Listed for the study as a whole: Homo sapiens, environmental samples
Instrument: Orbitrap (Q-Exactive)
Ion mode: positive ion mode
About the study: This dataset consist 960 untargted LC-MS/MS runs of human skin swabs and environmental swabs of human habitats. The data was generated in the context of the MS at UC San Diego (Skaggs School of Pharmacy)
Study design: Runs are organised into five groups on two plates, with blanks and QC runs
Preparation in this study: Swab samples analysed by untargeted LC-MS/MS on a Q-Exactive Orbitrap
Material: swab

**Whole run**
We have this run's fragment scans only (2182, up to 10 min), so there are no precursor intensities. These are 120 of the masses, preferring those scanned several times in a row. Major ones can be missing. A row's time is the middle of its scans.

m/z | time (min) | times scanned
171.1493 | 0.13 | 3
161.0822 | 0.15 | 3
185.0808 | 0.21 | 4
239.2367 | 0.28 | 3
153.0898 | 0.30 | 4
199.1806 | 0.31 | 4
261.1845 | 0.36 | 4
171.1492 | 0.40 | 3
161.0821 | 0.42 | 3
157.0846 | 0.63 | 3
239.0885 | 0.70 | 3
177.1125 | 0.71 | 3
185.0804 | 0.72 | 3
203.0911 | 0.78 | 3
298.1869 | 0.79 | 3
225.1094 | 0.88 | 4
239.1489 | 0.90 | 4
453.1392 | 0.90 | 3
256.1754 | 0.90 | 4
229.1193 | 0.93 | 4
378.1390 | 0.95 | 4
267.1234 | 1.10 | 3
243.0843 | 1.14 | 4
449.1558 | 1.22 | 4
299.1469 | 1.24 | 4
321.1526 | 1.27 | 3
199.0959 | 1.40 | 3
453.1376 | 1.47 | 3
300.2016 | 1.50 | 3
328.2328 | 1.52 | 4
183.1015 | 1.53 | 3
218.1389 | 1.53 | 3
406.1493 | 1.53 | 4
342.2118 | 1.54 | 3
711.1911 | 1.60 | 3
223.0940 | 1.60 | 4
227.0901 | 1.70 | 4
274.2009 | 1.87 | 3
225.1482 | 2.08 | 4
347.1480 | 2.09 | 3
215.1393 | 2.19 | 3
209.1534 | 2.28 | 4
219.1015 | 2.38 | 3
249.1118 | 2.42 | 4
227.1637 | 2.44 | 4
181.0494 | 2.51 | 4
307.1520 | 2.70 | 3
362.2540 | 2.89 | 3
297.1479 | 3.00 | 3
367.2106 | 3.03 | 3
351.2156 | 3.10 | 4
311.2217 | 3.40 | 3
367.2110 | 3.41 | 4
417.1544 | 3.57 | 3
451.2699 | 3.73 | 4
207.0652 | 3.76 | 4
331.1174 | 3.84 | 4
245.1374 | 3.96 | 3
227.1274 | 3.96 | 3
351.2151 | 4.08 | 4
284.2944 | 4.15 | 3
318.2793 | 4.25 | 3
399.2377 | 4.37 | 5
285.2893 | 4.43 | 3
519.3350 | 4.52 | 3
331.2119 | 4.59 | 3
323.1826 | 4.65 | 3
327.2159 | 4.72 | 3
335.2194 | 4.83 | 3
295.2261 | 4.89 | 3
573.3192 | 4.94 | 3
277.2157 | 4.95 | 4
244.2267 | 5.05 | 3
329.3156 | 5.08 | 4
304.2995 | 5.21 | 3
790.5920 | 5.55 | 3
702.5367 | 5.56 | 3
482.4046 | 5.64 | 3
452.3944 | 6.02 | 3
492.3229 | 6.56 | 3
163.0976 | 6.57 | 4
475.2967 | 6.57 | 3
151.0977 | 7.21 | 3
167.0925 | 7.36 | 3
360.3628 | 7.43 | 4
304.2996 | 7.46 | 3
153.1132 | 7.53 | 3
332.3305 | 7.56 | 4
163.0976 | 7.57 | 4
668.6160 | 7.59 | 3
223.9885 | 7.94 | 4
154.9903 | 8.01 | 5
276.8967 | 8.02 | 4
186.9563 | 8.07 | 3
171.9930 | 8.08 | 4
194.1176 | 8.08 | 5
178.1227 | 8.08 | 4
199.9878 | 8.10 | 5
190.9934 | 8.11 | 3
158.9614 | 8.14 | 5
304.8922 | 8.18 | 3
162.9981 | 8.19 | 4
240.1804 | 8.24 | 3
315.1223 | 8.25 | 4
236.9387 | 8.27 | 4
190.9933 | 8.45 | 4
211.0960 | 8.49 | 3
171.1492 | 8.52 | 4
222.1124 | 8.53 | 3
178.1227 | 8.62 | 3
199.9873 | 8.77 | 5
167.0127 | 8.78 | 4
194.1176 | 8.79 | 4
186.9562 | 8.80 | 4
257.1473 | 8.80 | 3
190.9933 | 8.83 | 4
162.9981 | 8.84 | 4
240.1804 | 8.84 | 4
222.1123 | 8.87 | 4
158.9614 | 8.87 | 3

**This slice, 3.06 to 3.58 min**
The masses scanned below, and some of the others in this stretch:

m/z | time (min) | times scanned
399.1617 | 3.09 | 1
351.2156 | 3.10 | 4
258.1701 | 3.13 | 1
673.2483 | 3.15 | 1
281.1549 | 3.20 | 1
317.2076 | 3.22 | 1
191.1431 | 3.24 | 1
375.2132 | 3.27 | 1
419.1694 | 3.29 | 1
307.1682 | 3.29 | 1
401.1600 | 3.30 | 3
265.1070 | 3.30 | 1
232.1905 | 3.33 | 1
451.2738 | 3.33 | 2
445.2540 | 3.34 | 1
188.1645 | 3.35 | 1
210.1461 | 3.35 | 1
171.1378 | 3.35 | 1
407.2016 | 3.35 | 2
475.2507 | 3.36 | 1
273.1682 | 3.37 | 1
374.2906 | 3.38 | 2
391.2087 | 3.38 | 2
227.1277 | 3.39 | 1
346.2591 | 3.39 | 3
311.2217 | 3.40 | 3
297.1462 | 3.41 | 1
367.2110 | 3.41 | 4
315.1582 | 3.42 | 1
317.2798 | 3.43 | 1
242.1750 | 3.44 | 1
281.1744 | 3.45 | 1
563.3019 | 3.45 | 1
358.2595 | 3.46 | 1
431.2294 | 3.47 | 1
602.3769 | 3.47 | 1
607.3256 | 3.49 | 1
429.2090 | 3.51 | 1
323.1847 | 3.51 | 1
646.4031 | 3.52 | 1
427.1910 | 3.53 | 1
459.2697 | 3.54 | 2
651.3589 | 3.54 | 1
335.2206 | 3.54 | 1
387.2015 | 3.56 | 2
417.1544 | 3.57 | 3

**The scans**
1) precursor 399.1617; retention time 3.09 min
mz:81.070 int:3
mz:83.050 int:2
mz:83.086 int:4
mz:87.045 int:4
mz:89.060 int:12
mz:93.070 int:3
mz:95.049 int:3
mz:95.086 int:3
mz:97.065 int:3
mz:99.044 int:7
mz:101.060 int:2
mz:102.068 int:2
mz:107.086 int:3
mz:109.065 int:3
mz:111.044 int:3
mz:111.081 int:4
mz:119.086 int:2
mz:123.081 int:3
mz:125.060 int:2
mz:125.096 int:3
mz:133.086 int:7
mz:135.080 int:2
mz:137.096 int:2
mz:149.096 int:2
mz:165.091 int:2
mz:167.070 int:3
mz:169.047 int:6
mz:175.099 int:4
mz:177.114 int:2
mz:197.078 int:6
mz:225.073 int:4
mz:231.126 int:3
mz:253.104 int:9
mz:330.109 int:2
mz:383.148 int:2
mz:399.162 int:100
Ion C17H28NaO9+, likely [M+Na]+ of C17H28O9; structure open. Another ion of the same compound would help confirm this. Estimated probability 0.83.
Peak formulas, by exact mass:
  m/z 81.070 C6H9+
  m/z 83.050 C5H7O+
  m/z 83.086 C6H11+
  m/z 87.045 C4H7O2+
  m/z 89.060 C4H9O2+
  m/z 93.070 C7H9+
  m/z 95.049 C6H7O+
  m/z 95.086 C7H11+
  m/z 97.065 C6H9O+
  m/z 99.044 C5H7O2+
  m/z 101.060 C5H9O2+
  m/z 107.086 C8H11+
  m/z 109.065 C7H9O+
  m/z 111.044 C6H7O2+
  m/z 111.081 C7H11O+
  m/z 119.086 C9H11+
  m/z 125.060 C7H9O2+
  m/z 133.086 C6H13O3+
  m/z 135.080 C9H11O+
  m/z 137.096 C9H13O+
  m/z 149.096 C10H13O+
  m/z 165.091 C10H13O2+
  m/z 167.070 C9H11O3+
  m/z 169.047 C6H10NaO4+
  m/z 197.078 C8H14NaO4+
  m/z 225.073 C9H14NaO5+
  m/z 253.104 C11H18NaO5+
  m/z 399.162 precursor

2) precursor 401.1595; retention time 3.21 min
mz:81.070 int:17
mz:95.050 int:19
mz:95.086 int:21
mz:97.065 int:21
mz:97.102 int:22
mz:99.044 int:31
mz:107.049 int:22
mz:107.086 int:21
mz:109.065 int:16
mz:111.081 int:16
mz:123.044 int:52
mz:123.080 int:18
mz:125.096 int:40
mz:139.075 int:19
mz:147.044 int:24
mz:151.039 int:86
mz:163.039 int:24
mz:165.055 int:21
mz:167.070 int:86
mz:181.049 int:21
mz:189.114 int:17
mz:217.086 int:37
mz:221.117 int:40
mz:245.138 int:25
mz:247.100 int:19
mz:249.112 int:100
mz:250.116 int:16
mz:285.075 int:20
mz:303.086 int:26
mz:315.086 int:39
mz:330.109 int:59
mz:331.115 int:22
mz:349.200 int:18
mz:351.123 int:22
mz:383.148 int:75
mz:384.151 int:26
Ion formula probably C22H25O7+. A better scan would help confirm this. Estimated probability 0.77.
Peak formulas, by exact mass:
  m/z 81.070 C6H9+
  m/z 95.050 C6H7O+
  m/z 95.086 C7H11+
  m/z 97.065 C6H9O+
  m/z 97.102 C7H13+
  m/z 99.044 C5H7O2+
  m/z 107.049 C7H7O+
  m/z 107.086 C8H11+
  m/z 109.065 C7H9O+
  m/z 111.081 C7H11O+
  m/z 123.044 C7H7O2+
  m/z 139.075 C8H11O2+
  m/z 147.044 C9H7O2+
  m/z 151.039 C8H7O3+
  m/z 163.039 C9H7O3+
  m/z 165.055 C9H9O3+
  m/z 167.070 C9H11O3+
  m/z 181.049 C9H9O4+
  m/z 217.086 C13H13O3+
  m/z 221.117 C13H17O3+
  m/z 249.112 C14H17O4+
  m/z 285.075 C16H13O5+
  m/z 303.086 C16H15O6+
  m/z 315.086 C17H15O6+
  m/z 330.109 C18H18O6+•
  m/z 351.123 C21H19O5+
  m/z 383.148 C22H23O6+

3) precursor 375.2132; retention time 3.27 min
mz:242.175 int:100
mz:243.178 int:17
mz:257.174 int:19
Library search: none. Formula candidates: C17H31N2O7+, score 0.08.

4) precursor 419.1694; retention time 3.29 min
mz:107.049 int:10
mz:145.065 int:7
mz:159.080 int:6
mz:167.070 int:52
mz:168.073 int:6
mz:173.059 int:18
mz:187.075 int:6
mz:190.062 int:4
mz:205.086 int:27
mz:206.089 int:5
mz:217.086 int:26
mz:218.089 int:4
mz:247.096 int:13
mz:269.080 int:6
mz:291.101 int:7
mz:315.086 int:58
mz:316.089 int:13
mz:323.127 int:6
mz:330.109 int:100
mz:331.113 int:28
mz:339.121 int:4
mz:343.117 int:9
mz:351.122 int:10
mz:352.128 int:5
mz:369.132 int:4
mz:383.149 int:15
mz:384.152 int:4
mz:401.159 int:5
[M+H]+ of C22H26O8; probably syringaresinol, COc1cc(C2OCC3C(c4cc(OC)c(O)c(OC)c4)OCC23)cc(OC)c1O or a near isomer. Estimated probability 0.80.
Peak formulas, by exact mass:
  m/z 107.049 C7H7O+
  m/z 145.065 C10H9O+
  m/z 159.080 C11H11O+
  m/z 167.070 C9H11O3+
  m/z 173.059 C11H9O2+
  m/z 187.075 C12H11O2+
  m/z 205.086 C12H13O3+
  m/z 217.086 C13H13O3+
  m/z 247.096 C14H15O4+
  m/z 269.080 C16H13O4+
  m/z 291.101 C19H15O3+
  m/z 315.086 C17H15O6+
  m/z 323.127 C20H19O4+
  m/z 330.109 C18H18O6+•
  m/z 343.117 C19H19O6+
  m/z 351.122 C21H19O5+
  m/z 383.149 C22H23O6+
  m/z 401.159 C22H25O7+
Candidates for C22H26O8 [M+H]+, with the chance of each:
  syringaresinol, COc1cc(C2OCC3C(c4cc(OC)c(O)c(OC)c4)OCC23)cc(OC)c1O: 0.33
  something else: 0.67

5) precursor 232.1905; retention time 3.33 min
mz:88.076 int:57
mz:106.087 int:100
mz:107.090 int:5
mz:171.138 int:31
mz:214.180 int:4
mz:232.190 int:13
[M+H]+ of C12H25NO3, probably N,N-bis(2-hydroxyethyl)octanamide, CCCCCCCC(=O)N(CCO)CCO. Estimated probability 0.78. Class: Fatty Acyls.
Peak formulas, by exact mass:
  m/z 88.076 C4H10NO+
  m/z 106.087 C4H12NO2+
  m/z 171.138 C10H19O2+
  m/z 214.180 C12H24NO2+
  m/z 232.190 precursor
Candidates for C12H25NO3 [M+H]+, with the chance of each:
  N,N-bis(2-hydroxyethyl)octanamide, CCCCCCCC(=O)N(CCO)CCO: 0.78
  something else: 0.22

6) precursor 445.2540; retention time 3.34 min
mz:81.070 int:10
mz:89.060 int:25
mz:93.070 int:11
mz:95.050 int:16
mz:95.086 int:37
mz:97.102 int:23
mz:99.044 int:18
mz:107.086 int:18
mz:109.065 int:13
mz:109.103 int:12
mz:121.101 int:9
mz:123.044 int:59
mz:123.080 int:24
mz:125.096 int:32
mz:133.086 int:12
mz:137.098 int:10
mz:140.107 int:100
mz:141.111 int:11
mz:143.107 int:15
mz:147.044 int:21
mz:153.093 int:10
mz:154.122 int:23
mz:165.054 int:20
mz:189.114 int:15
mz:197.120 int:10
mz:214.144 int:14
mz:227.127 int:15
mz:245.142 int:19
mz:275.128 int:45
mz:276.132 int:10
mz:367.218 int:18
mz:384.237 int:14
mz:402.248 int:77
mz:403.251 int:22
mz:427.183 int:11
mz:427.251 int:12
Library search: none. Formula: undetermined. Neutral losses: HNCO to 402.248. Fragments with one fitting formula: 143.107 C8H15O2+, 133.086 C6H13O3+, 123.044 C7H7O2+, 121.101 C9H13+, 109.065 C7H9O+, 107.086 C8H11+, 99.044 C5H7O2+, 97.102 C7H13+, 95.086 C7H11+, 95.050 C6H7O+, 93.070 C7H9+, 89.060 C4H9O2+, 81.070 C6H9+.

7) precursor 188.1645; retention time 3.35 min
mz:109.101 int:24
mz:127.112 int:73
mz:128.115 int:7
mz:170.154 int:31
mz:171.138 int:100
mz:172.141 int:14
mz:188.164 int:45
Tentatively NAE 8:0, CCCCCCCC(=O)NCCO (C10H21NO2, [M+H]+). Estimated probability 0.55.
Peak formulas, by exact mass:
  m/z 109.101 C8H13+
  m/z 127.112 C8H15O+
  m/z 170.154 C10H20NO+
  m/z 171.138 C10H19O2+
  m/z 188.164 precursor
Candidates for C10H21NO2 [M+H]+, with the chance of each:
  NAE 8:0, CCCCCCCC(=O)NCCO: 0.55
  2-aminoethyl octanoate, CCCCCCCC(=O)OCCN (in silico): 0.03
  something else: 0.42

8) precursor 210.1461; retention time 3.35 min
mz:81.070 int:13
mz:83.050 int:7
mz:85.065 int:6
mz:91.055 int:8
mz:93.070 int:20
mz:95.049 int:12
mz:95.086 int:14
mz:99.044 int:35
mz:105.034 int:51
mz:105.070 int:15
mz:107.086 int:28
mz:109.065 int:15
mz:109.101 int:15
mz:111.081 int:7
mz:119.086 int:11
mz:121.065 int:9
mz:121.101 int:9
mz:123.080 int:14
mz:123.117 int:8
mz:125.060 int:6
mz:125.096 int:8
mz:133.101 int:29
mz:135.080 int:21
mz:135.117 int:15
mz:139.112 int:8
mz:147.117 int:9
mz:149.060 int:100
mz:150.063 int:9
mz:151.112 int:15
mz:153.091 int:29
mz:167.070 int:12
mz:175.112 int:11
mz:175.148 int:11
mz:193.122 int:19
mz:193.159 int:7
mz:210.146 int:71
Comes out with scan 7, and together they fit one molecule, C10H21NO2, as [M+H]+ there and [M+Na]+ here. So this ion is probably C10H21NNaO2+.

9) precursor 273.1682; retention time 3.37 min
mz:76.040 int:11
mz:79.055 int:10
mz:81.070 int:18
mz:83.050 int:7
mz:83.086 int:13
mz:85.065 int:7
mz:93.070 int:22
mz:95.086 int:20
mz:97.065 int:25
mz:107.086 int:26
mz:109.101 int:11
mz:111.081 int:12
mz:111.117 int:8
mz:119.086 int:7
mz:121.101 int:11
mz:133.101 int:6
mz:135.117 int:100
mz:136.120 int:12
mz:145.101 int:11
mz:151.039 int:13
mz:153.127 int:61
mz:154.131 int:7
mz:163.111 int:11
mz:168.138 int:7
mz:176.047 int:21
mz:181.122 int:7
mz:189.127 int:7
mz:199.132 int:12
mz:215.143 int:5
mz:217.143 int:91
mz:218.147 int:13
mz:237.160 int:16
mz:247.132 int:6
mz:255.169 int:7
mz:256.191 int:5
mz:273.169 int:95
Ion formula probably C14H25O5+. A better scan would help confirm this. Estimated probability 0.77.
Peak formulas, by exact mass:
  m/z 79.055 C6H7+
  m/z 81.070 C6H9+
  m/z 83.050 C5H7O+
  m/z 83.086 C6H11+
  m/z 85.065 C5H9O+
  m/z 93.070 C7H9+
  m/z 95.086 C7H11+
  m/z 97.065 C6H9O+
  m/z 107.086 C8H11+
  m/z 109.101 C8H13+
  m/z 111.081 C7H11O+
  m/z 111.117 C8H15+
  m/z 119.086 C9H11+
  m/z 121.101 C9H13+
  m/z 133.101 C10H13+
  m/z 135.117 C10H15+
  m/z 145.101 C11H13+
  m/z 153.127 C10H17O+
  m/z 163.111 C11H15O+
  m/z 181.122 C11H17O2+
  m/z 189.127 C13H17O+
  m/z 199.132 C11H19O3+
  m/z 217.143 C11H21O4+
  m/z 273.169 precursor

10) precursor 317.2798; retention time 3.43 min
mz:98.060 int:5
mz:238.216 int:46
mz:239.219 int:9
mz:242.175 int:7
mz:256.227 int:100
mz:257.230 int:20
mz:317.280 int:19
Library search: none. Formula candidates: C17H37N2O3+, score 0.87. Top candidate: [M+H]+ of C17H36N2O3. Assuming C17H37N2O3+: assigned ions: 256.227 C15H30NO2+, 238.216 C15H28NO+, 98.060 C5H8NO+.

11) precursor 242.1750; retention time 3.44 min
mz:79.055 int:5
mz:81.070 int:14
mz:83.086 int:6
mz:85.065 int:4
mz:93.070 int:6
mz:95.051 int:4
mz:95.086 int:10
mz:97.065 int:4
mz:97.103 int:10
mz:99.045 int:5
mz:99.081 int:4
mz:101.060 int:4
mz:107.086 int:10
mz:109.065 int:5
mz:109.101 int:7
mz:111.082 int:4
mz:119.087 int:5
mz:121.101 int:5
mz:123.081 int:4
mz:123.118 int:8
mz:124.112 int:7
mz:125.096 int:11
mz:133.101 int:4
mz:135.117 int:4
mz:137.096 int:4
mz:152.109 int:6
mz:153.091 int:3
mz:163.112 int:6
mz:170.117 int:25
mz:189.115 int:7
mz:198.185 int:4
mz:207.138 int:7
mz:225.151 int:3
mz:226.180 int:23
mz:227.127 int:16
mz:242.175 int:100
Ion formula probably C13H24NO3+. Estimated probability 0.78.
Peak formulas, by exact mass:
  m/z 79.055 C6H7+
  m/z 81.070 C6H9+
  m/z 83.086 C6H11+
  m/z 85.065 C5H9O+
  m/z 93.070 C7H9+
  m/z 95.086 C7H11+
  m/z 97.065 C6H9O+
  m/z 99.045 C5H7O2+
  m/z 99.081 C6H11O+
  m/z 101.060 C5H9O2+
  m/z 107.086 C8H11+
  m/z 109.065 C7H9O+
  m/z 109.101 C8H13+
  m/z 121.101 C9H13+
  m/z 133.101 C10H13+
  m/z 135.117 C10H15+
  m/z 137.096 C9H13O+
  m/z 153.091 C9H13O2+
  m/z 163.112 C11H15O+
  m/z 170.117 C9H16NO2+
  m/z 198.185 C12H24NO+
  m/z 207.138 C13H19O2+
  m/z 242.175 precursor

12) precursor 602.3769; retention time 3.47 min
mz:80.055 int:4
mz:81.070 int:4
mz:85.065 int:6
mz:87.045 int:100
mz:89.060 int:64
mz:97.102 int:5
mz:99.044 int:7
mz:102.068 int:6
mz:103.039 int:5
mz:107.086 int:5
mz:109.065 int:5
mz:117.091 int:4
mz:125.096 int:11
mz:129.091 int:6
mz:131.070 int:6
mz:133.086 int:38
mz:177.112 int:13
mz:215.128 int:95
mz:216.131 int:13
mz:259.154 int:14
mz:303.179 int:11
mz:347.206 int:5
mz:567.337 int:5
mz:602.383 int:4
Ion C27H56NO13+, likely [M+NH4]+ of C27H52O13; structure open. A better scan would help confirm this. Estimated probability 0.81.
Peak formulas, by exact mass:
  m/z 81.070 C6H9+
  m/z 85.065 C5H9O+
  m/z 87.045 C4H7O2+
  m/z 89.060 C4H9O2+
  m/z 97.102 C7H13+
  m/z 99.044 C5H7O2+
  m/z 103.039 C4H7O3+
  m/z 107.086 C8H11+
  m/z 109.065 C7H9O+
  m/z 117.091 C6H13O2+
  m/z 129.091 C7H13O2+
  m/z 131.070 C6H11O3+
  m/z 133.086 C6H13O3+
  m/z 177.112 C8H17O4+
  m/z 215.128 C11H19O4+
  m/z 259.154 C13H23O5+
  m/z 303.179 C15H27O6+
  m/z 567.337 C27H51O12+
Candidates for C27H52O13 [M+NH4]+, with the chance of each:
  O=C(O)CCCCCCCC(=O)OCCOCCOCCOCCOCCOCCOCCOCCOCCO (in silico): 0.12
  O=C(CCCCCCCC(=O)OCCOCCOCCOCCOCCO)OCCOCCOCCOCCO (in silico): 0.06
  something else: 0.82

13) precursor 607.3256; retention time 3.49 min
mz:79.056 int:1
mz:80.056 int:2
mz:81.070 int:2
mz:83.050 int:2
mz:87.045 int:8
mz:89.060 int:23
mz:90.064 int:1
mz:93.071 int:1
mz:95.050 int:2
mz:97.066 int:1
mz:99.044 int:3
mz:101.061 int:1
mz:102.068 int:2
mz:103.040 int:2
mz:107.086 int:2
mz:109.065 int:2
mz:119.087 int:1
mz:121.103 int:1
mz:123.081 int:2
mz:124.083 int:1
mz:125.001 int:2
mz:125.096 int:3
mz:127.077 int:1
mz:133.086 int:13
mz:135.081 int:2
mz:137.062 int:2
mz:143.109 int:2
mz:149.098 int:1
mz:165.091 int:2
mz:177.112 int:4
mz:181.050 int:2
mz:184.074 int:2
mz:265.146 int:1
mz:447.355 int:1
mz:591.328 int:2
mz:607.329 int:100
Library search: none. Formula candidates: C36H47O8+, score 0.67. Top candidate: [M+H]+ of C36H46O8. Assuming C36H47O8+: fragments: 181.050 C9H9O4+, 165.091 C10H13O2+, 135.081 C9H11O+, 109.065 C7H9O+, 107.086 C8H11+, 103.040 C4H7O3+, 99.044 C5H7O2+, 95.050 C6H7O+, 87.045 C4H7O2+, 81.070 C6H9+.

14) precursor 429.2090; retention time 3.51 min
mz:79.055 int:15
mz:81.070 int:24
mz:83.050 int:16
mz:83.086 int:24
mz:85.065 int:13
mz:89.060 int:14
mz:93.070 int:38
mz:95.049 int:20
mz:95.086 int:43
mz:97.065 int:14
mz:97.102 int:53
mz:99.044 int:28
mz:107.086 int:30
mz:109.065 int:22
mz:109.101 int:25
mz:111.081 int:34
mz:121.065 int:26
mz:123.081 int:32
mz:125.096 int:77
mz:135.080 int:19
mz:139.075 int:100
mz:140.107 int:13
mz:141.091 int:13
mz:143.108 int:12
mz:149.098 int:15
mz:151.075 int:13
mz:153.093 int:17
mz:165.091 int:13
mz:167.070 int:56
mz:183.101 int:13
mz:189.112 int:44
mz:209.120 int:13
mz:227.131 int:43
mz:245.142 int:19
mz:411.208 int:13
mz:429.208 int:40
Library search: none. Formula: undetermined. Fragments with one fitting formula: 141.091 C8H13O2+, 135.080 C9H11O+, 121.065 C8H9O+, 111.081 C7H11O+, 109.101 C8H13+, 109.065 C7H9O+, 107.086 C8H11+, 99.044 C5H7O2+, 97.102 C7H13+, 97.065 C6H9O+, 95.086 C7H11+, 95.049 C6H7O+, 93.070 C7H9+, 89.060 C4H9O2+, 85.065 C5H9O+, 83.086 C6H11+, 83.050 C5H7O+, 81.070 C6H9+, 79.055 C6H7+.

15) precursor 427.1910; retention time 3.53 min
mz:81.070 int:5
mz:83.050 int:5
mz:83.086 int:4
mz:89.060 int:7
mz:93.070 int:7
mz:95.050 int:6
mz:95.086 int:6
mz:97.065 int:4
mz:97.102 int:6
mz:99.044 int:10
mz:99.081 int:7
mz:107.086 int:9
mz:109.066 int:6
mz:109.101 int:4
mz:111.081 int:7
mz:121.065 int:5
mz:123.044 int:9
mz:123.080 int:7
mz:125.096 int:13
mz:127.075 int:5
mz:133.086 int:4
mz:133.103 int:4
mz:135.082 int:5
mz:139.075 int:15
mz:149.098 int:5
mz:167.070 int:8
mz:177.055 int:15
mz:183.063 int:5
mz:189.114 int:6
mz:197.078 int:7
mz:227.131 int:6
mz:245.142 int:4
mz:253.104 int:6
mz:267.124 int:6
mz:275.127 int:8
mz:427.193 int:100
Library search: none. Formula: undetermined. Fragments with one fitting formula: 133.086 C6H13O3+, 127.075 C7H11O2+, 123.044 C7H7O2+, 121.065 C8H9O+, 111.081 C7H11O+, 109.101 C8H13+, 107.086 C8H11+, 99.081 C6H11O+, 99.044 C5H7O2+, 97.102 C7H13+, 97.065 C6H9O+, 95.086 C7H11+, 95.050 C6H7O+, 93.070 C7H9+, 89.060 C4H9O2+, 83.086 C6H11+, 83.050 C5H7O+, 81.070 C6H9+.

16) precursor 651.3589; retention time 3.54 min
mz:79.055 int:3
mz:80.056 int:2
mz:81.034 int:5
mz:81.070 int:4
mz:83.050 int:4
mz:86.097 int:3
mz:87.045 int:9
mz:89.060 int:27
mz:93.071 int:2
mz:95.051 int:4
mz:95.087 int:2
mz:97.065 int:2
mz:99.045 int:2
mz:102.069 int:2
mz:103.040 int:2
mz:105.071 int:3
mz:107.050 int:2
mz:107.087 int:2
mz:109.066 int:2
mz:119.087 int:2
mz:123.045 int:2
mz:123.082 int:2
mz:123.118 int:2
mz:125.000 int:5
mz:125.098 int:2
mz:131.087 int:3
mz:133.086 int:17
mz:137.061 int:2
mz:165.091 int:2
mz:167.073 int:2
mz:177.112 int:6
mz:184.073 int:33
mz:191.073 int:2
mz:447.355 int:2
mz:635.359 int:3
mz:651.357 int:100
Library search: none. Formula: undetermined. Fragments with one fitting formula: 133.086 C6H13O3+, 107.050 C7H7O+, 97.065 C6H9O+, 89.060 C4H9O2+, 87.045 C4H7O2+, 86.097 C5H12N+, 83.050 C5H7O+, 81.070 C6H9+, 81.034 C5H5O+, 79.055 C6H7+.

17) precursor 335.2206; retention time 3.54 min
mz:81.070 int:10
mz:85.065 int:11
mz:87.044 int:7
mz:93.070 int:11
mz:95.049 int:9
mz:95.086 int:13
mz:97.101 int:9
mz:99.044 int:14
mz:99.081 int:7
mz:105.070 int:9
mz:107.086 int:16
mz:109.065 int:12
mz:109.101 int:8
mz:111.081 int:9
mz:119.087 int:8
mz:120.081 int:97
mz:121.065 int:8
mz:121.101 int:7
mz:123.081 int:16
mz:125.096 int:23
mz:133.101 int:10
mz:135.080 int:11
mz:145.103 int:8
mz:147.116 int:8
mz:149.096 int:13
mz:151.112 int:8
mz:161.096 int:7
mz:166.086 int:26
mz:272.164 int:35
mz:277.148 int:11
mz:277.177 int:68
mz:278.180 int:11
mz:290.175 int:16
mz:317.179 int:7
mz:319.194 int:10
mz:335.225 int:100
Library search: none. Formula: undetermined. Fragments with one fitting formula: 149.096 C10H13O+, 147.116 C11H15+, 135.080 C9H11O+, 133.101 C10H13+, 121.101 C9H13+, 121.065 C8H9O+, 120.081 C8H10N+, 111.081 C7H11O+, 109.101 C8H13+, 109.065 C7H9O+, 107.086 C8H11+, 105.070 C8H9+, 99.081 C6H11O+, 99.044 C5H7O2+, 97.101 C7H13+, 95.086 C7H11+, 95.049 C6H7O+, 93.070 C7H9+, 87.044 C4H7O2+, 85.065 C5H9O+, 81.070 C6H9+.

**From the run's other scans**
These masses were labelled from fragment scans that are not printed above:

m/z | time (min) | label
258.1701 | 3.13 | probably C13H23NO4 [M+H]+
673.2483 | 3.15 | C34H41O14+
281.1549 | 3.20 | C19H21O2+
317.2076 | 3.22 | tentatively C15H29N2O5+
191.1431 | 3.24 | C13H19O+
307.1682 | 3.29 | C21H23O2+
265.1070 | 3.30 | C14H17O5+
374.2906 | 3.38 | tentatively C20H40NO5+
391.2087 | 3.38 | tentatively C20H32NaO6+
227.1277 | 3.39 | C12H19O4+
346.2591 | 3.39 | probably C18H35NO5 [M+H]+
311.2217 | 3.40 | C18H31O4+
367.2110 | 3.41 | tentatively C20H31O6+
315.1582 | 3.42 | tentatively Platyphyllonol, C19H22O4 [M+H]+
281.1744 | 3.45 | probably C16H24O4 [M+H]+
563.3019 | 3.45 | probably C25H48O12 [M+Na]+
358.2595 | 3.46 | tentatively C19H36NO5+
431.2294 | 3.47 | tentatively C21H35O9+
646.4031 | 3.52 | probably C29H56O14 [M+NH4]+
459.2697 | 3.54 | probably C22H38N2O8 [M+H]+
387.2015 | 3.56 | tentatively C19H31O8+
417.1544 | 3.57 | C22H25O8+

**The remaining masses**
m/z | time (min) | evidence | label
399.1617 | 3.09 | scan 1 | probably C17H28O9 [M+Na]+
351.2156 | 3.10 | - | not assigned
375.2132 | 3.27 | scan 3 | not assigned
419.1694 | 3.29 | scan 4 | likely syringaresinol or an isomer, C22H26O8 [M+H]+
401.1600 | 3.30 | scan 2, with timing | probably [M+H-H2O]+ of the molecule that gives 419.1694 (likely syringaresinol or an isomer)
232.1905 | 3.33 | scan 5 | likely N,N-bis(2-hydroxyethyl)octanamide, C12H25NO3 [M+H]+, usually a lab contaminant
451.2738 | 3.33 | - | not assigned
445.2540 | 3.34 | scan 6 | not assigned
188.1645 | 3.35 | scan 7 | tentatively NAE 8:0, C10H21NO2 [M+H]+
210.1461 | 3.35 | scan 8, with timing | probably [M+Na]+ of the molecule that gives 188.1645 (tentatively NAE 8:0)
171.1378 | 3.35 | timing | probably [M+H-NH3]+ of the molecule that gives 188.1645 (tentatively NAE 8:0)
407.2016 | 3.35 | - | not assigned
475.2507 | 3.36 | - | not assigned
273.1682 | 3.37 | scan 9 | tentatively C14H25O5+
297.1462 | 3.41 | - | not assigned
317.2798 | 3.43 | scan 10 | not assigned
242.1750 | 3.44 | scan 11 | tentatively C13H24NO3+
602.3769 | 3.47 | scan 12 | probably C27H52O13 [M+NH4]+
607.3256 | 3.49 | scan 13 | not assigned
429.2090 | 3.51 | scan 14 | not assigned
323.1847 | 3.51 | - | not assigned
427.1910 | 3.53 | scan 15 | not assigned
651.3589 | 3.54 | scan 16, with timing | probably [M+Na]+ of the molecule that gives 646.4031 (C29H56O14)
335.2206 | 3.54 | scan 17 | not assigned

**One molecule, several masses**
- At 3.29 min, 2 masses probably come from one molecule, likely syringaresinol or an isomer (C22H26O8): 419.1694 [M+H]+ and 401.1600 [M+H-H2O]+.
- At 3.35 min, 3 masses probably come from one molecule, tentatively NAE 8:0 (C10H21NO2): 188.1645 [M+H]+, 210.1461 [M+Na]+ and 171.1378 [M+H-NH3]+.
- At 3.52 min, 2 masses probably come from one molecule, C29H56O14: 646.4031 [M+NH4]+ and 651.3589 [M+Na]+.